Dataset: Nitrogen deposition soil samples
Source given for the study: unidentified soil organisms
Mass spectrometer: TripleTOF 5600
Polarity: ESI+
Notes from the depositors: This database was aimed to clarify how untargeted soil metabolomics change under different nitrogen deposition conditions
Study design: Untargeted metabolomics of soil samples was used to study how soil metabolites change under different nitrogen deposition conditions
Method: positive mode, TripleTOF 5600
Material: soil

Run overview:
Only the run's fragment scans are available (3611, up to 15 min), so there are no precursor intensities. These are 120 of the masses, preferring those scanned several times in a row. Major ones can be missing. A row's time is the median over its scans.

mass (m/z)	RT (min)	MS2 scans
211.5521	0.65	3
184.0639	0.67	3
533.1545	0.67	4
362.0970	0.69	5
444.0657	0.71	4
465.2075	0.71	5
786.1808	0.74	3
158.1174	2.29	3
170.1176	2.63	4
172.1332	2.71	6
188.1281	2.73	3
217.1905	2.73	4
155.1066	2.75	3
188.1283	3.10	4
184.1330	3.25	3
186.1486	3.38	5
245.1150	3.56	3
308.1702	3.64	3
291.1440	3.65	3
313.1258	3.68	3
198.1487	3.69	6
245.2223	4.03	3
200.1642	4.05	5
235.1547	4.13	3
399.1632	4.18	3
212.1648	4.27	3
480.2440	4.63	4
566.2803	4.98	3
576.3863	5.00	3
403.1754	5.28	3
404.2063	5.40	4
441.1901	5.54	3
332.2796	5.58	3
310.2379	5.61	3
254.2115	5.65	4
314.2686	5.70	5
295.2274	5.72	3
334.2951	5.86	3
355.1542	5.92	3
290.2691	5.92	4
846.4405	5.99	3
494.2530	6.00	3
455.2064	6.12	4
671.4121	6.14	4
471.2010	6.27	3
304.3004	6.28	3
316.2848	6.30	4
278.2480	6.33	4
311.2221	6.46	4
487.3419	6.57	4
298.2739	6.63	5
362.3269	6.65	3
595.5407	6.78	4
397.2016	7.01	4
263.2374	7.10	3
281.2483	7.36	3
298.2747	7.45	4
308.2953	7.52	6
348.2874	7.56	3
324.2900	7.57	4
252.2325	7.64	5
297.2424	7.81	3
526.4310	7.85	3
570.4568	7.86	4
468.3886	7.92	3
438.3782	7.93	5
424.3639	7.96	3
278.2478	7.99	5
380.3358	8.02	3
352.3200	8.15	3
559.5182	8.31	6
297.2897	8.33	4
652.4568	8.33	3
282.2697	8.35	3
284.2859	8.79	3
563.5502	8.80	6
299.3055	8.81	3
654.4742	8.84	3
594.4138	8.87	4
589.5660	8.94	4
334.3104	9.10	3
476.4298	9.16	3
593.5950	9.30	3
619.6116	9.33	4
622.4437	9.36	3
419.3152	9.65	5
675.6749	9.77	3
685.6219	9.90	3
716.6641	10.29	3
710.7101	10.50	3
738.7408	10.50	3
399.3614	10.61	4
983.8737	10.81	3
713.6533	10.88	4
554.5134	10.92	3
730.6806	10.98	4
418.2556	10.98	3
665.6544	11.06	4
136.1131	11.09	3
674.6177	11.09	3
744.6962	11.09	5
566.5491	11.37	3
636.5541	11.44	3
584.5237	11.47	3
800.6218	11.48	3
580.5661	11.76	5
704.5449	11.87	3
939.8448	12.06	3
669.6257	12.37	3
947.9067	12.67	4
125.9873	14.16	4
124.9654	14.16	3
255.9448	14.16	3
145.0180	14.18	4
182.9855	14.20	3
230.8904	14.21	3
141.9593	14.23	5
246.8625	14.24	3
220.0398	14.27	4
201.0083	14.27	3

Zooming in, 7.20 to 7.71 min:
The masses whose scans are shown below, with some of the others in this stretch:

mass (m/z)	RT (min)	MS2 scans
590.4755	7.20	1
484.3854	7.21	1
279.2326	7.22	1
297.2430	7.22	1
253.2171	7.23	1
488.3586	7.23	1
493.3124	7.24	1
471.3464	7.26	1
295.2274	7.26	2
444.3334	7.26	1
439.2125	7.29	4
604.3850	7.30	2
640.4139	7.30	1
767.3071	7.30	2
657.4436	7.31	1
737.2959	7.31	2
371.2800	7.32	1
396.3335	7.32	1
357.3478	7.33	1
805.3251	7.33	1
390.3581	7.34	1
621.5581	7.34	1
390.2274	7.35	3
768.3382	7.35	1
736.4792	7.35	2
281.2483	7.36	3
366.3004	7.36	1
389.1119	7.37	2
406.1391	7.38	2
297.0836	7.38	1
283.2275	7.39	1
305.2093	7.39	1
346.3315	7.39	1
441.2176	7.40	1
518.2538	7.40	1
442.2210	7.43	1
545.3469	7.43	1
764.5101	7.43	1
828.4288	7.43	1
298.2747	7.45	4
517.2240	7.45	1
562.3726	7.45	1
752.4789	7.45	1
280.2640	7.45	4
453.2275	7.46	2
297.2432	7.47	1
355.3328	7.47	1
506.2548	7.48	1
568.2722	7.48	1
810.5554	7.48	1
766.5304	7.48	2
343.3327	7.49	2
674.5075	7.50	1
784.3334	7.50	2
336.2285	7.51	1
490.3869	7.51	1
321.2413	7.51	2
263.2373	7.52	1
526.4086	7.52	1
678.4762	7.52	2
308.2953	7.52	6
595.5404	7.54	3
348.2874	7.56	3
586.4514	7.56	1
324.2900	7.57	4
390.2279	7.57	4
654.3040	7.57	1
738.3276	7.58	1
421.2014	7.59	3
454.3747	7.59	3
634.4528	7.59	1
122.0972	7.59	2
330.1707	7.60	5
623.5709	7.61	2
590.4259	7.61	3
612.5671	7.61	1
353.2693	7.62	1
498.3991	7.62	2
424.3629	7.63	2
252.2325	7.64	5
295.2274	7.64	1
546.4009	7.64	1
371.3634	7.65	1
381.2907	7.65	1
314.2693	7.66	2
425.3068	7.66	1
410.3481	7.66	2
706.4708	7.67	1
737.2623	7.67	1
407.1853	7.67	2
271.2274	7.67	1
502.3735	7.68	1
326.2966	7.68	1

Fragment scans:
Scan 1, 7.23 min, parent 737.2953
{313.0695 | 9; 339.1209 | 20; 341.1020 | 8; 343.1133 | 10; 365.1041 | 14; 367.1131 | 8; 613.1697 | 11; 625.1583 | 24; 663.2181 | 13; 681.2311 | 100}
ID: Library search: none. Tentative formulas, best first: C38H45N2O13+ 0.29. Precursor loses C4H8 to 681.2311.

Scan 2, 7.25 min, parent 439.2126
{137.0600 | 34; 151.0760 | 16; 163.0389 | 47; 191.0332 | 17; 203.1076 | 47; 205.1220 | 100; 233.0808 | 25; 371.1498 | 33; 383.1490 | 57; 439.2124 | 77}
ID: Tentative composition C26H31O6+. This ion alone may not settle the call.
Annotated peaks: 137.0600 C8H9O2+; 151.0760 C9H11O2+; 163.0389 C9H7O3+; 191.0332 C10H7O4+; 203.1076 C13H15O2+; 205.1220 C13H17O2+; 233.0808 C13H13O4+; 371.1498 C21H23O6+ (C5H8 lost); 383.1490 C22H23O6+ (C4H8 lost); 439.2124 C26H31O6+ precursor

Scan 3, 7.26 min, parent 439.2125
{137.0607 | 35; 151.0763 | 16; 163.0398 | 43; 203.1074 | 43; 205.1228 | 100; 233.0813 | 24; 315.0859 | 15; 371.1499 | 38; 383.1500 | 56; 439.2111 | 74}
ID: Tentative composition C26H31O6+. This ion alone may not settle the call.
Annotated peaks: 137.0607 C8H9O2+; 151.0763 C9H11O2+; 163.0398 C9H7O3+; 203.1074 C13H15O2+; 205.1228 C13H17O2+; 233.0813 C13H13O4+; 315.0859 C17H15O6+; 371.1499 C21H23O6+ (C5H8 lost); 383.1500 C22H23O6+ (C4H8 lost); 439.2111 C26H31O6+ precursor

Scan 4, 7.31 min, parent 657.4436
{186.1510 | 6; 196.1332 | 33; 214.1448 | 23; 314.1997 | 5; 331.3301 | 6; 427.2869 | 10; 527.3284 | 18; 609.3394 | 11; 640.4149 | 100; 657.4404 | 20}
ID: [M+NH4]+ of C33H57N3O9. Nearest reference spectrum Enniatin B, CC(C)C1OC(=O)C(C(C)C)N(C)C(=O)C(C(C)C)OC(=O)C(C(C)C)N(C)C(=O)C(C(C)C)OC(=O)C(C(C)C)N(C)C1=O; the fit is partial, so an isomer is as likely. (Organic acids and derivatives > Peptidomimetics).
Annotated peaks: 196.1332 C11H18NO2+; 214.1448 C11H20NO3+; 527.3284 C27H47N2O8+; 640.4149 C33H58N3O9+ (NH3 lost); 657.4404 C33H61N4O9+ precursor

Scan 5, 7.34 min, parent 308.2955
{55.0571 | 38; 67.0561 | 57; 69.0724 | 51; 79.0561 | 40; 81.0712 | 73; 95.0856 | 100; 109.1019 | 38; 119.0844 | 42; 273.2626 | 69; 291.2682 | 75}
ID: Likely formula C20H37NO ([M+H]+, ion C20H38NO+).
Annotated peaks: 79.0561 C6H7+; 81.0712 C6H9+; 95.0856 C7H11+; 109.1019 C8H13+; 119.0844 C9H11+; 291.2682 C20H35O+ (NH3 lost)

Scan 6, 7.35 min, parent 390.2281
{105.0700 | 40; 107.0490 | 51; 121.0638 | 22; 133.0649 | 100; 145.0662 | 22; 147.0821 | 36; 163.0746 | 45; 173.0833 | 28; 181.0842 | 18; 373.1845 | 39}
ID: Tentative composition C22H32NO5+.
Annotated peaks: 105.0700 C8H9+; 107.0490 C7H7O+; 121.0638 C8H9O+; 133.0649 C9H9O+; 145.0662 C10H9O+; 147.0821 C10H11O+; 163.0746 C10H11O2+

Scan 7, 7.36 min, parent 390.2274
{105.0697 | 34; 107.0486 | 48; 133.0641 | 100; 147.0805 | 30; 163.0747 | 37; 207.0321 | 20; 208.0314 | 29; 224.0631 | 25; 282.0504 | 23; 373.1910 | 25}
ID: Tentative composition C22H32NO5+.
Annotated peaks: 105.0697 C8H9+; 107.0486 C7H7O+; 133.0641 C9H9O+; 147.0805 C10H11O+; 163.0747 C10H11O2+

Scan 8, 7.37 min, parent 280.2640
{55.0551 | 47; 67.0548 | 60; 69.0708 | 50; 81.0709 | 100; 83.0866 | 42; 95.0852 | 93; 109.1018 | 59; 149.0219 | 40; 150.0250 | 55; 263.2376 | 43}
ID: Composition C18H34NO+; not identified further. Class: Fatty Acyls.
Annotated peaks: 55.0551 C4H7+; 67.0548 C5H7+; 69.0708 C5H9+; 81.0709 C6H9+; 83.0866 C6H11+; 95.0852 C7H11+; 109.1018 C8H13+; 263.2376 C18H31O+ (NH3 lost)

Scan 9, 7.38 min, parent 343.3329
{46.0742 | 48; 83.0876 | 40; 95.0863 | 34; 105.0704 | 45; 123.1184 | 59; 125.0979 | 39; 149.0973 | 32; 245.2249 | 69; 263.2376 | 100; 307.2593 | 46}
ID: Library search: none. Tentative formulas, best first: C20H43N2O2+ 0.11. By mass alone: 125.0979 C8H13O+, 123.1184 C9H15+, 105.0704 C8H9+, 95.0863 C7H11+.

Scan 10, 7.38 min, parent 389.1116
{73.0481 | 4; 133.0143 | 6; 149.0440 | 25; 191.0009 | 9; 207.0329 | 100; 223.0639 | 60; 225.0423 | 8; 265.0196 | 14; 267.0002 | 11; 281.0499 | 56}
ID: Likely siloxane background ion.

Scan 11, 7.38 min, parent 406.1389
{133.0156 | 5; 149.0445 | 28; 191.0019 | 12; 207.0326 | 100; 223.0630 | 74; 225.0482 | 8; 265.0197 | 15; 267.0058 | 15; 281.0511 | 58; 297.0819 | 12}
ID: Likely siloxane background ion.

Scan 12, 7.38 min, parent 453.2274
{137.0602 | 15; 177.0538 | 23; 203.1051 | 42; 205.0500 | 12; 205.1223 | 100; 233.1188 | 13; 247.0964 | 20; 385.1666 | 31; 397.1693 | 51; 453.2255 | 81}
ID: Likely formula C27H32O6 ([M+H]+, ion C27H33O6+). Class: Isoflavonoids.
Annotated peaks: 137.0602 C8H9O2+; 177.0538 C10H9O3+; 203.1051 C13H15O2+; 205.0500 C11H9O4+; 205.1223 C13H17O2+; 233.1188 C14H17O3+; 247.0964 C14H15O4+; 385.1666 C22H25O6+ (C5H8 lost); 397.1693 C23H25O6+ (C4H8 lost); 453.2255 C27H33O6+ precursor

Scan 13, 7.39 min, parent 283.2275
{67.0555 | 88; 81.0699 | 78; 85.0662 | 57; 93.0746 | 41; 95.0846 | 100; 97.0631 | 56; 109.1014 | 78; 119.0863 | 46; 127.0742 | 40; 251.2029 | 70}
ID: Level 3: related to FA 18:2, with +O -CH2 (+1.9793 Da). That gives C17H30O3 ([M+H]+). The scaffold is a hypothesis.
Annotated peaks: 67.0555 C5H7+; 81.0699 C6H9+; 85.0662 C5H9O+; 95.0846 C7H11+; 109.1014 C8H13+; 119.0863 C9H11+; 127.0742 C7H11O2+

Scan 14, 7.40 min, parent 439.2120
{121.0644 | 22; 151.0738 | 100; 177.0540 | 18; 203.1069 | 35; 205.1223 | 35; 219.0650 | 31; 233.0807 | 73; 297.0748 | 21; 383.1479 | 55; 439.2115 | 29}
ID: Likely formula C26H30O6 ([M+H]+, ion C26H31O6+).
Annotated peaks: 121.0644 C8H9O+; 177.0540 C10H9O3+; 203.1069 C13H15O2+; 205.1223 C13H17O2+; 219.0650 C12H11O4+; 233.0807 C13H13O4+; 297.0748 C17H13O5+; 383.1479 C22H23O6+ (C4H8 lost); 439.2115 C26H31O6+ precursor

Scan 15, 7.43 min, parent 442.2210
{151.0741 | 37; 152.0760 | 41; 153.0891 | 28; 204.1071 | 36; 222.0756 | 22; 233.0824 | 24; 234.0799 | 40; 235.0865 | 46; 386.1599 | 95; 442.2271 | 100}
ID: Tentative composition C25H32NO6+. This ion alone may not settle the call.
Annotated peaks: 151.0741 C9H11O2+; 222.0756 C11H12NO4+; 233.0824 C13H13O4+; 386.1599 C21H24NO6+ (C4H8 lost); 442.2271 C25H32NO6+ precursor

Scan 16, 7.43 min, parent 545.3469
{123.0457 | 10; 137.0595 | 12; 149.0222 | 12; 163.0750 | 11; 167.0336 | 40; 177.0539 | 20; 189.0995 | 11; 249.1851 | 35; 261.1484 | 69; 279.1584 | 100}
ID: Composition C32H49O7+; not identified further. Class: Benzene and substituted derivatives.
Annotated peaks: 123.0457 C7H7O2+; 137.0595 C8H9O2+; 149.0222 C8H5O3+; 163.0750 C10H11O2+; 167.0336 C8H7O4+; 177.0539 C10H9O3+; 249.1851 C16H25O2+; 261.1484 C16H21O3+; 279.1584 C16H23O4+

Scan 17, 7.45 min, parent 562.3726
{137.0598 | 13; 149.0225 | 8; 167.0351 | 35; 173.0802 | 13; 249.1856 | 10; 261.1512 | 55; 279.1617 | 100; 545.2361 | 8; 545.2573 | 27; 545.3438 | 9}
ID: Composition C32H52NO7+; not identified further. Class: Benzene and substituted derivatives.
Annotated peaks: 137.0598 C8H9O2+; 149.0225 C8H5O3+; 167.0351 C8H7O4+; 173.0802 C8H13O4+; 249.1856 C16H25O2+; 279.1617 C16H23O4+; 545.3438 C32H49O7+ (NH3 lost)

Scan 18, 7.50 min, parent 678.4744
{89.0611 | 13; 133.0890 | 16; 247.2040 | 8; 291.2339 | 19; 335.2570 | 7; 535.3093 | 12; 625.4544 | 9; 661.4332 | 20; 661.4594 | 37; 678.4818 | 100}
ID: Tentative composition C35H68NO11+. Class: Phenol ethers.
Annotated peaks: 89.0611 C4H9O2+; 247.2040 C17H27O+; 291.2339 C19H31O2+; 335.2570 C21H35O3+; 535.3093 C26H47O11+; 625.4544 C32H65O11+ (C3H3N lost); 661.4594 C35H65O11+ (NH3 lost); 678.4818 C35H68NO11+ precursor

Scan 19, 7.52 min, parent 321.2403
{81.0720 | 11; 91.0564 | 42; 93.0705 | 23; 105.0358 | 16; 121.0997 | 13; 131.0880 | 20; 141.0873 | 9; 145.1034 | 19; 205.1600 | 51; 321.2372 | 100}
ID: Likely formula C20H32O3 ([M+H]+, ion C20H33O3+).

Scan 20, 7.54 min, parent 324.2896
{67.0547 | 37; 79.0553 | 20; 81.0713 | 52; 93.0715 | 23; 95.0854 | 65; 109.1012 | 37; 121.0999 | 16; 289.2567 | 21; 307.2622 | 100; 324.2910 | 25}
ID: Composition C20H38NO2+; not identified further.
Annotated peaks: 67.0547 C5H7+; 79.0553 C6H7+; 81.0713 C6H9+; 93.0715 C7H9+; 95.0854 C7H11+; 109.1012 C8H13+; 121.0999 C9H13+; 307.2622 C20H35O2+ (NH3 lost); 324.2910 C20H38NO2+ precursor

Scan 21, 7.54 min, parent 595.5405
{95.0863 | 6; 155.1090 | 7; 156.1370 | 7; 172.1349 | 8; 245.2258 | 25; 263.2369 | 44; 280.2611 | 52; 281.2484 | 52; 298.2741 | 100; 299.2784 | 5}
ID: Composition C36H71N2O4+; not identified further.
Annotated peaks: 95.0863 C7H11+; 156.1370 C9H18NO+; 172.1349 C9H18NO2+; 245.2258 C18H29+; 263.2369 C18H31O+; 281.2484 C18H33O2+; 298.2741 C18H36NO2+

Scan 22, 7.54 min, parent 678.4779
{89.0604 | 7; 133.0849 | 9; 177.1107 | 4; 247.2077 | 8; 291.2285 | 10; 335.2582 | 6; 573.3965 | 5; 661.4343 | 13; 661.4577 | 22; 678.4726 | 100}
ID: Likely formula C35H64O11 ([M+NH4]+, ion C35H68NO11+).
Possible structures for C35H64O11 [M+NH4]+ (probability): CCCCCCCCCc1ccc(OCCOCCOCCOCCOCCOCCOCCOCCOCCOCCO)cc1 0.49; CCCCCCCCCc1ccccc1OCCOCCOCCOCCOCCOCCOCCOCCOCCOCCO 0.09; CCC(C)CCC(CC)c1ccc(OCCOCCOCCOCCOCCOCCOCCOCCOCCOCCO)cc1 0.04; CC(C)C(C)CC(C)(C)c1ccc(OCCOCCOCCOCCOCCOCCOCCOCCOCCOCCO)cc1 0.04; none of these 0.34
Annotated peaks: 89.0604 C4H9O2+; 133.0849 C6H13O3+; 177.1107 C8H17O4+; 247.2077 C17H27O+; 335.2582 C21H35O3+; 573.3965 C31H57O9+; 661.4577 C35H65O11+ (NH3 lost); 678.4726 C35H68NO11+ precursor

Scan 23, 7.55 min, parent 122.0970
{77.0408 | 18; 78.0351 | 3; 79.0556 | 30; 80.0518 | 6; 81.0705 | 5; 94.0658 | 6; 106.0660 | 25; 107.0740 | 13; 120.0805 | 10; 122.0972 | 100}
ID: Likely formula C8H11N ([M+H]+, ion C8H12N+). Class: Pyridines and derivatives.
Possible structures for C8H11N [M+H]+ (probability): 2,4,6-Trimethylpyridine, Cc1cc(C)nc(C)c1 0.28; 2,3,6-trimethylpyridine, Cc1ccc(C)c(C)n1 0.06; 2,3,5-Trimethylpyridine, Cc1cnc(C)c(C)c1 0.04; none of these 0.62
Annotated peaks: 78.0351 C5H4N+ (C3H8 lost); 79.0556 C6H7+ (C2H5N lost); 81.0705 C6H9+ (C2H3N lost); 94.0658 C6H8N+ (C2H4 lost); 106.0660 C7H8N+ (CH4 lost); 122.0972 C8H12N+ precursor

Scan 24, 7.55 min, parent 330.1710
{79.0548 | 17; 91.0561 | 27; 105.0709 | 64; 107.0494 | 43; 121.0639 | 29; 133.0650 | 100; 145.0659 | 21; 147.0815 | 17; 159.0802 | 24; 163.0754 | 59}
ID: Level 3: C19H20O4 | [M+NH4]+ | 2,2`-{Methylenebis[(4,1-phenylene)oxymethylene]}bis(oxirane) or isomer | c1cc(OCC2CO2)ccc1Cc1ccc(OCC2CO2)cc1.
Annotated peaks: 79.0548 C6H7+; 107.0494 C7H7O+; 121.0639 C8H9O+; 133.0650 C9H9O+; 145.0659 C10H9O+; 147.0815 C10H11O+; 159.0802 C11H11O+; 163.0754 C10H11O2+

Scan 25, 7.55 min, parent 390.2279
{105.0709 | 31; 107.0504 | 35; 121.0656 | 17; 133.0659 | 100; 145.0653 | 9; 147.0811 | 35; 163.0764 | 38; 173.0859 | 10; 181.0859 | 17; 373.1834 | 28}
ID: Composition C22H32NO5+; not identified further.
Annotated peaks: 105.0709 C8H9+; 107.0504 C7H7O+; 121.0656 C8H9O+; 133.0659 C9H9O+; 145.0653 C10H9O+; 147.0811 C10H11O+; 163.0764 C10H11O2+; 181.0859 C10H13O3+

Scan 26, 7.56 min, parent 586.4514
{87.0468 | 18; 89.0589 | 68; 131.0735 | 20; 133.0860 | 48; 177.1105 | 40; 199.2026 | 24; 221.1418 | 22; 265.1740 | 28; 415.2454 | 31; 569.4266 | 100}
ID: Composition C29H64NO10+; not identified further. Class: Organooxygen compounds.
Annotated peaks: 89.0589 C4H9O2+; 133.0860 C6H13O3+; 569.4266 C29H61O10+ (NH3 lost)

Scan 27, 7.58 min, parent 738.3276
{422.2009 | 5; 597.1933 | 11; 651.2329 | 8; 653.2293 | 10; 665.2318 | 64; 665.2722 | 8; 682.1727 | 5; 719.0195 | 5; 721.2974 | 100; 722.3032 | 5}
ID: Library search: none. No formula scored well. Precursor loses NH3 to 721.2974.

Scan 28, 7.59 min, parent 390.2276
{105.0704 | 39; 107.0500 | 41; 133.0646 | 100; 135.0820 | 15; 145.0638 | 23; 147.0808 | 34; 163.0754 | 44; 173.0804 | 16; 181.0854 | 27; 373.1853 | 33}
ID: Composition C22H32NO5+; not identified further.
Annotated peaks: 105.0704 C8H9+; 107.0500 C7H7O+; 133.0646 C9H9O+; 135.0820 C9H11O+; 145.0638 C10H9O+; 147.0808 C10H11O+; 163.0754 C10H11O2+; 173.0804 C8H13O4+; 181.0854 C10H13O3+

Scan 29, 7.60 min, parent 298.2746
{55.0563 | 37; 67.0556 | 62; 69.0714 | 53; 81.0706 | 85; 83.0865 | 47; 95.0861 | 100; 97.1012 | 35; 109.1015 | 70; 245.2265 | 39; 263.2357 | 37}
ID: Composition C18H36NO2+; not identified further.
Annotated peaks: 67.0556 C5H7+; 69.0714 C5H9+; 81.0706 C6H9+; 83.0865 C6H11+; 95.0861 C7H11+; 97.1012 C7H13+; 109.1015 C8H13+; 245.2265 C18H29+ (2 H2O + NH3 lost); 263.2357 C18H31O+ (H2O + NH3 lost)

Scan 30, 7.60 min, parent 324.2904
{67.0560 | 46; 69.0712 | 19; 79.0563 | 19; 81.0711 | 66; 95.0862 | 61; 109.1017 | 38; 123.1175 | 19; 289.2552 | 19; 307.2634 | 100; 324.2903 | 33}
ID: Composition C20H38NO2+; not identified further.
Annotated peaks: 67.0560 C5H7+; 69.0712 C5H9+; 81.0711 C6H9+; 95.0862 C7H11+; 109.1017 C8H13+; 123.1175 C9H15+; 289.2552 C20H33O+ (H2O + NH3 lost); 307.2634 C20H35O2+ (NH3 lost); 324.2903 C20H38NO2+ precursor

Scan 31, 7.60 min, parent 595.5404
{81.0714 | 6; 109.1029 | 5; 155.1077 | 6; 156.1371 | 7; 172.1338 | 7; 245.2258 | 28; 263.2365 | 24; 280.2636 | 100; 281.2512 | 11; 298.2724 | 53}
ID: Composition C36H71N2O4+; not identified further.
Annotated peaks: 81.0714 C6H9+; 109.1029 C8H13+; 155.1077 C9H15O2+; 156.1371 C9H18NO+; 172.1338 C9H18NO2+; 245.2258 C18H29+; 263.2365 C18H31O+; 280.2636 C18H34NO+; 298.2724 C18H36NO2+

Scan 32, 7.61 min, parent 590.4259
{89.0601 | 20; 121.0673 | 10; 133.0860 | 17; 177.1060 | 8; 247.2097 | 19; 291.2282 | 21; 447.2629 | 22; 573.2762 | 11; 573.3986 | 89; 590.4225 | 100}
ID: Likely formula C31H56O9 ([M+NH4]+, ion C31H60NO9+). This scan alone may not settle the call.
Possible structures for C31H56O9 [M+NH4]+ (probability): CCCCCCC(C)(C)c1ccc(OCCOCCOCCOCCOCCOCCOCCOCCO)cc1 0.13; CCCCCCCCCc1ccc(OCCOCCOCCOCCOCCOCCOCCOCCO)cc1 0.13; none of these 0.74
Annotated peaks: 447.2629 C22H39O9+; 573.3986 C31H57O9+ (NH3 lost); 590.4225 C31H60NO9+ precursor

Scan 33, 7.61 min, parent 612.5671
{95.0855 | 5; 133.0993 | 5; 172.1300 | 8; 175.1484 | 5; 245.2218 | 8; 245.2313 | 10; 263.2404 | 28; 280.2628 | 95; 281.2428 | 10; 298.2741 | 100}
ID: Composition C36H74N3O4+; not identified further. This ion alone may not settle the call.
Annotated peaks: 95.0855 C7H11+; 175.1484 C13H19+; 245.2218 C13H29N2O2+; 280.2628 C18H34NO+; 298.2741 C18H36NO2+

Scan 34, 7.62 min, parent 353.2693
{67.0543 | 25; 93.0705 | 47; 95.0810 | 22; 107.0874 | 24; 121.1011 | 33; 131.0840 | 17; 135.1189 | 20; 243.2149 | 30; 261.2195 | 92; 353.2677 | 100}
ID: A weak lead: MG 18:3, C21H36O4, [M+H]+.
Annotated peaks: 67.0543 C5H7+; 93.0705 C7H9+; 107.0874 C8H11+; 121.1011 C9H13+; 261.2195 C18H29O+ (C3H8O3 lost); 353.2677 C21H37O4+ precursor

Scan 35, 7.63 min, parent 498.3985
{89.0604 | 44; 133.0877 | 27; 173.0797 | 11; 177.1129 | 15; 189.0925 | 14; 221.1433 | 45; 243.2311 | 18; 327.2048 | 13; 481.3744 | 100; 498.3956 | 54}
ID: Composition C25H56NO8+; not identified further. Class: Organooxygen compounds.
Annotated peaks: 89.0604 C4H9O2+; 133.0877 C6H13O3+; 173.0797 C8H13O4+; 177.1129 C8H17O4+; 189.0925 C12H13O2+; 243.2311 C15H31O2+; 327.2048 C14H31O8+; 481.3744 C25H53O8+ (NH3 lost); 498.3956 C25H56NO8+ precursor

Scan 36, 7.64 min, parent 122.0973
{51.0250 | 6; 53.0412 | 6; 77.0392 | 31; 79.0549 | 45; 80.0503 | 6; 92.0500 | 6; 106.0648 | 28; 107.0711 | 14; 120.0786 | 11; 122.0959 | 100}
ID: Likely formula C8H11N ([M+H]+, ion C8H12N+). Class: Pyridines and derivatives.
Possible structures for C8H11N [M+H]+ (probability): 2,4,6-Trimethylpyridine, Cc1cc(C)nc(C)c1 0.28; 2,3,6-trimethylpyridine, Cc1ccc(C)c(C)n1 0.06; 2,3,5-Trimethylpyridine, Cc1cnc(C)c(C)c1 0.04; none of these 0.62
Annotated peaks: 77.0392 C6H5+ (C2H7N lost); 79.0549 C6H7+ (C2H5N lost); 80.0503 C5H6N+ (C3H6 lost); 92.0500 C6H6N+ (C2H6 lost); 106.0648 C7H8N+ (CH4 lost); 122.0959 C8H12N+ precursor

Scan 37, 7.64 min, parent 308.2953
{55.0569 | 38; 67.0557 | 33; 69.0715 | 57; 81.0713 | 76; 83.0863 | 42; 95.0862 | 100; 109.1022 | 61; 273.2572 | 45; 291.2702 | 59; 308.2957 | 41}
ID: Composition C20H38NO+; not identified further.
Annotated peaks: 67.0557 C5H7+; 69.0715 C5H9+; 81.0713 C6H9+; 83.0863 C6H11+; 95.0862 C7H11+; 109.1022 C8H13+; 273.2572 C20H33+ (H2O + NH3 lost); 291.2702 C20H35O+ (NH3 lost); 308.2957 C20H38NO+ precursor

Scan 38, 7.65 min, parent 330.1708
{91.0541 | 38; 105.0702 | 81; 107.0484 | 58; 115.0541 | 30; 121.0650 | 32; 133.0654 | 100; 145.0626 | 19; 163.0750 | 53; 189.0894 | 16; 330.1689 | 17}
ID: Tentative: 2,2`-{Methylenebis[(4,1-phenylene)oxymethylene]}bis(oxirane) (C19H20O4, [M+NH4]+), c1cc(OCC2CO2)ccc1Cc1ccc(OCC2CO2)cc1, or a close isomer.
Annotated peaks: 91.0541 C7H7+; 107.0484 C7H7O+; 115.0541 C9H7+; 121.0650 C8H9O+; 133.0654 C9H9O+; 163.0750 C10H11O2+; 330.1689 C19H24NO4+ precursor

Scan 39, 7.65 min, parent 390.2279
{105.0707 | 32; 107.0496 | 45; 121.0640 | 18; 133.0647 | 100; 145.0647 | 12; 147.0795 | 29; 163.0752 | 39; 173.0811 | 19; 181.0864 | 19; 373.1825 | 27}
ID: Composition C22H32NO5+; not identified further.
Annotated peaks: 105.0707 C8H9+; 107.0496 C7H7O+; 121.0640 C8H9O+; 133.0647 C9H9O+; 145.0647 C10H9O+; 147.0795 C10H11O+; 163.0752 C10H11O2+; 173.0811 C8H13O4+; 181.0864 C10H13O3+

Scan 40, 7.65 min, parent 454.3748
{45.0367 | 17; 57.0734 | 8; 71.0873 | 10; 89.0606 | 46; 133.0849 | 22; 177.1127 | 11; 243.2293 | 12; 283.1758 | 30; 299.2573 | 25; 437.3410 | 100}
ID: Composition C23H52NO7+; not identified further. This scan alone may not settle the call. Some main peaks are unassigned, so the spectrum may be mixed.

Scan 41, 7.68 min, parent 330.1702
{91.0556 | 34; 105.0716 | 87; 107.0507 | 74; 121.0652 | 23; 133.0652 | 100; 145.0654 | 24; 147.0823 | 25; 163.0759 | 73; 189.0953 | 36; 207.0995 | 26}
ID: Level 3: C19H20O4 | [M+NH4]+ | 2,2`-{Methylenebis[(4,1-phenylene)oxymethylene]}bis(oxirane) or isomer | c1cc(OCC2CO2)ccc1Cc1ccc(OCC2CO2)cc1.
Annotated peaks: 91.0556 C7H7+; 107.0507 C7H7O+; 121.0652 C8H9O+; 133.0652 C9H9O+; 145.0654 C10H9O+; 147.0823 C10H11O+; 163.0759 C10H11O2+

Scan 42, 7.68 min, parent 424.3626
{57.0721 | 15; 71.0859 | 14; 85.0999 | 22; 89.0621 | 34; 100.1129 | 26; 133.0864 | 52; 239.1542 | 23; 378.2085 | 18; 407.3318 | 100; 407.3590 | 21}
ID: Composition C22H50NO6+; not identified further. This scan alone may not settle the call.

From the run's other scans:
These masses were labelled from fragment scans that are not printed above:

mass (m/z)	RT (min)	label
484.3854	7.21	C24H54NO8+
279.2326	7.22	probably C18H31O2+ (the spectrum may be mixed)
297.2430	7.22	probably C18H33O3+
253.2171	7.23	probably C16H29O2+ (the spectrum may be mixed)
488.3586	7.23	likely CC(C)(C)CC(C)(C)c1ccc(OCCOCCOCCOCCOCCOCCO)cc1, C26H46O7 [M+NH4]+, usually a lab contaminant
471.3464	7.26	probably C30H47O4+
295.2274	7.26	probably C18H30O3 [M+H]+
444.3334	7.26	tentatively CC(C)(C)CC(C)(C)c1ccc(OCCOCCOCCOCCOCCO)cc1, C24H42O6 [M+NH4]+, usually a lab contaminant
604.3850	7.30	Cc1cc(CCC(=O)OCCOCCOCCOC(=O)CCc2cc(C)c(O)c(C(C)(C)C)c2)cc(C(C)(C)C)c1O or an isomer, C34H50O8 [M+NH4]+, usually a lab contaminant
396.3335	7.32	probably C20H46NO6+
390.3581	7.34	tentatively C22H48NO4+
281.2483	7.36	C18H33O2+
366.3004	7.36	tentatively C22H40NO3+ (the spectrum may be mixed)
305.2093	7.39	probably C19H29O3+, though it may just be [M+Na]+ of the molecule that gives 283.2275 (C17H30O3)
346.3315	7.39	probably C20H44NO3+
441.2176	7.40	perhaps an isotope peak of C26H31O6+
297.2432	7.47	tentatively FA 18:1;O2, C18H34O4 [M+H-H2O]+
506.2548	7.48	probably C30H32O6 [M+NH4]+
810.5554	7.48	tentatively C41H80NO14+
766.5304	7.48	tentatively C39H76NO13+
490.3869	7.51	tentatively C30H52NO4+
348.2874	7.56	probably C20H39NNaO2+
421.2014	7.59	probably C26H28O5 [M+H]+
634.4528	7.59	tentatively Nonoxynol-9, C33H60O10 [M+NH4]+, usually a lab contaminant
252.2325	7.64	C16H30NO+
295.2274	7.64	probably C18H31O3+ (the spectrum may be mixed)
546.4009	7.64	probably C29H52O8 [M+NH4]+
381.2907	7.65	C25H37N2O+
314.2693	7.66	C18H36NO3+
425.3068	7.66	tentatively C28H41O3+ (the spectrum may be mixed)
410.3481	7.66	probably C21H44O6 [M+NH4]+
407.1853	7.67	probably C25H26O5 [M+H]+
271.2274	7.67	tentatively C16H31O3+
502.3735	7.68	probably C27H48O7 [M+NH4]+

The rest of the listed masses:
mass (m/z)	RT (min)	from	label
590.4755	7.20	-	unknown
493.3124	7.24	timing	probably [M+Na]+ of the molecule that gives 488.3586 (C26H46O7), usually a lab contaminant
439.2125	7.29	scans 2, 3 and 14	probably C26H30O6 [M+H]+
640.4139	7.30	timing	probably [M+H]+ of the molecule that gives 657.4436 (tentatively Enniatin B or an isomer)
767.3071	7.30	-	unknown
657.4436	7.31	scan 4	tentatively Enniatin B or an isomer, C33H57N3O9 [M+NH4]+
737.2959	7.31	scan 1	unknown
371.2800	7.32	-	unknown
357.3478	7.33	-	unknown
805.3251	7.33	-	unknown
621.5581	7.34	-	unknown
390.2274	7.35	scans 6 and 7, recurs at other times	tentatively C22H32NO5+ (perhaps background, or a peak's tail)
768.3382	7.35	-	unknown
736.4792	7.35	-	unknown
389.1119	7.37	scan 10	probably a siloxane background ion
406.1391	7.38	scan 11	probably a siloxane background ion
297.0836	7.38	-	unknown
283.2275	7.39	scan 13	probably C17H30O3 [M+H]+
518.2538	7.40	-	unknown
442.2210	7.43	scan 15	tentatively C25H32NO6+
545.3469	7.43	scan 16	C32H49O7+
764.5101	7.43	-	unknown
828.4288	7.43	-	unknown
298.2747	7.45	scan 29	C18H36NO2+
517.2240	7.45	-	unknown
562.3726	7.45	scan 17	C32H52NO7+
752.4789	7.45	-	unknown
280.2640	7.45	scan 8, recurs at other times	C18H34NO+ (perhaps background, or a peak's tail)
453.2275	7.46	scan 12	probably C27H32O6 [M+H]+
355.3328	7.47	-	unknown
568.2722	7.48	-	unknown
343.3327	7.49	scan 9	unknown
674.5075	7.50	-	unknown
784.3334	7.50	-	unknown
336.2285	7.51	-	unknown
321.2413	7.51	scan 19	probably C20H32O3 [M+H]+
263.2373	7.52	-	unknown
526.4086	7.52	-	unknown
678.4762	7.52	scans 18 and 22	probably C35H64O11 [M+NH4]+
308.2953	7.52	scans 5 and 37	probably C20H37NO [M+H]+
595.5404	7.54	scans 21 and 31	C36H71N2O4+
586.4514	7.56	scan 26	C29H64NO10+
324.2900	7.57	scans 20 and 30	C20H38NO2+
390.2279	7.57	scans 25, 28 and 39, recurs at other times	C22H32NO5+ (perhaps background, or a peak's tail)
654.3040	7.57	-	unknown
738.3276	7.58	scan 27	unknown
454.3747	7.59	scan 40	probably C23H52NO7+ (the spectrum may be mixed)
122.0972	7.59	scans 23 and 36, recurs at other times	probably C8H11N [M+H]+ (perhaps background, or a peak's tail)
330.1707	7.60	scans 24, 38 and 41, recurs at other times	tentatively 2,2`-{Methylenebis[(4,1-phenylene)oxymethylene]}bis(oxirane) or an isomer, C19H20O4 [M+NH4]+, usually a lab contaminant (perhaps background, or a peak's tail)
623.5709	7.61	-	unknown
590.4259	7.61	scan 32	probably C31H56O9 [M+NH4]+
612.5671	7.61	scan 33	probably C36H74N3O4+
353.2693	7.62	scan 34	tentatively MG 18:3, C21H36O4 [M+H]+
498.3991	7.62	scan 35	C25H56NO8+
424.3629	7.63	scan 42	probably C22H50NO6+, in a PEG-type series, so probably a contaminant
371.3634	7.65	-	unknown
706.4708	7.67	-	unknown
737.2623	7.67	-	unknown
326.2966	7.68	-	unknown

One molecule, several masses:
- At 7.23 min, 2 masses probably come from one molecule, likely CC(C)(C)CC(C)(C)c1ccc(OCCOCCOCCOCCOCCOCCO)cc1 (C26H46O7), usually a lab contaminant: 488.3586 [M+NH4]+ and 493.3124 [M+Na]+.
- At 7.31 min, 2 masses probably come from one molecule, tentatively Enniatin B or an isomer (C33H57N3O9): 657.4436 [M+NH4]+ and 640.4139 [M+H]+.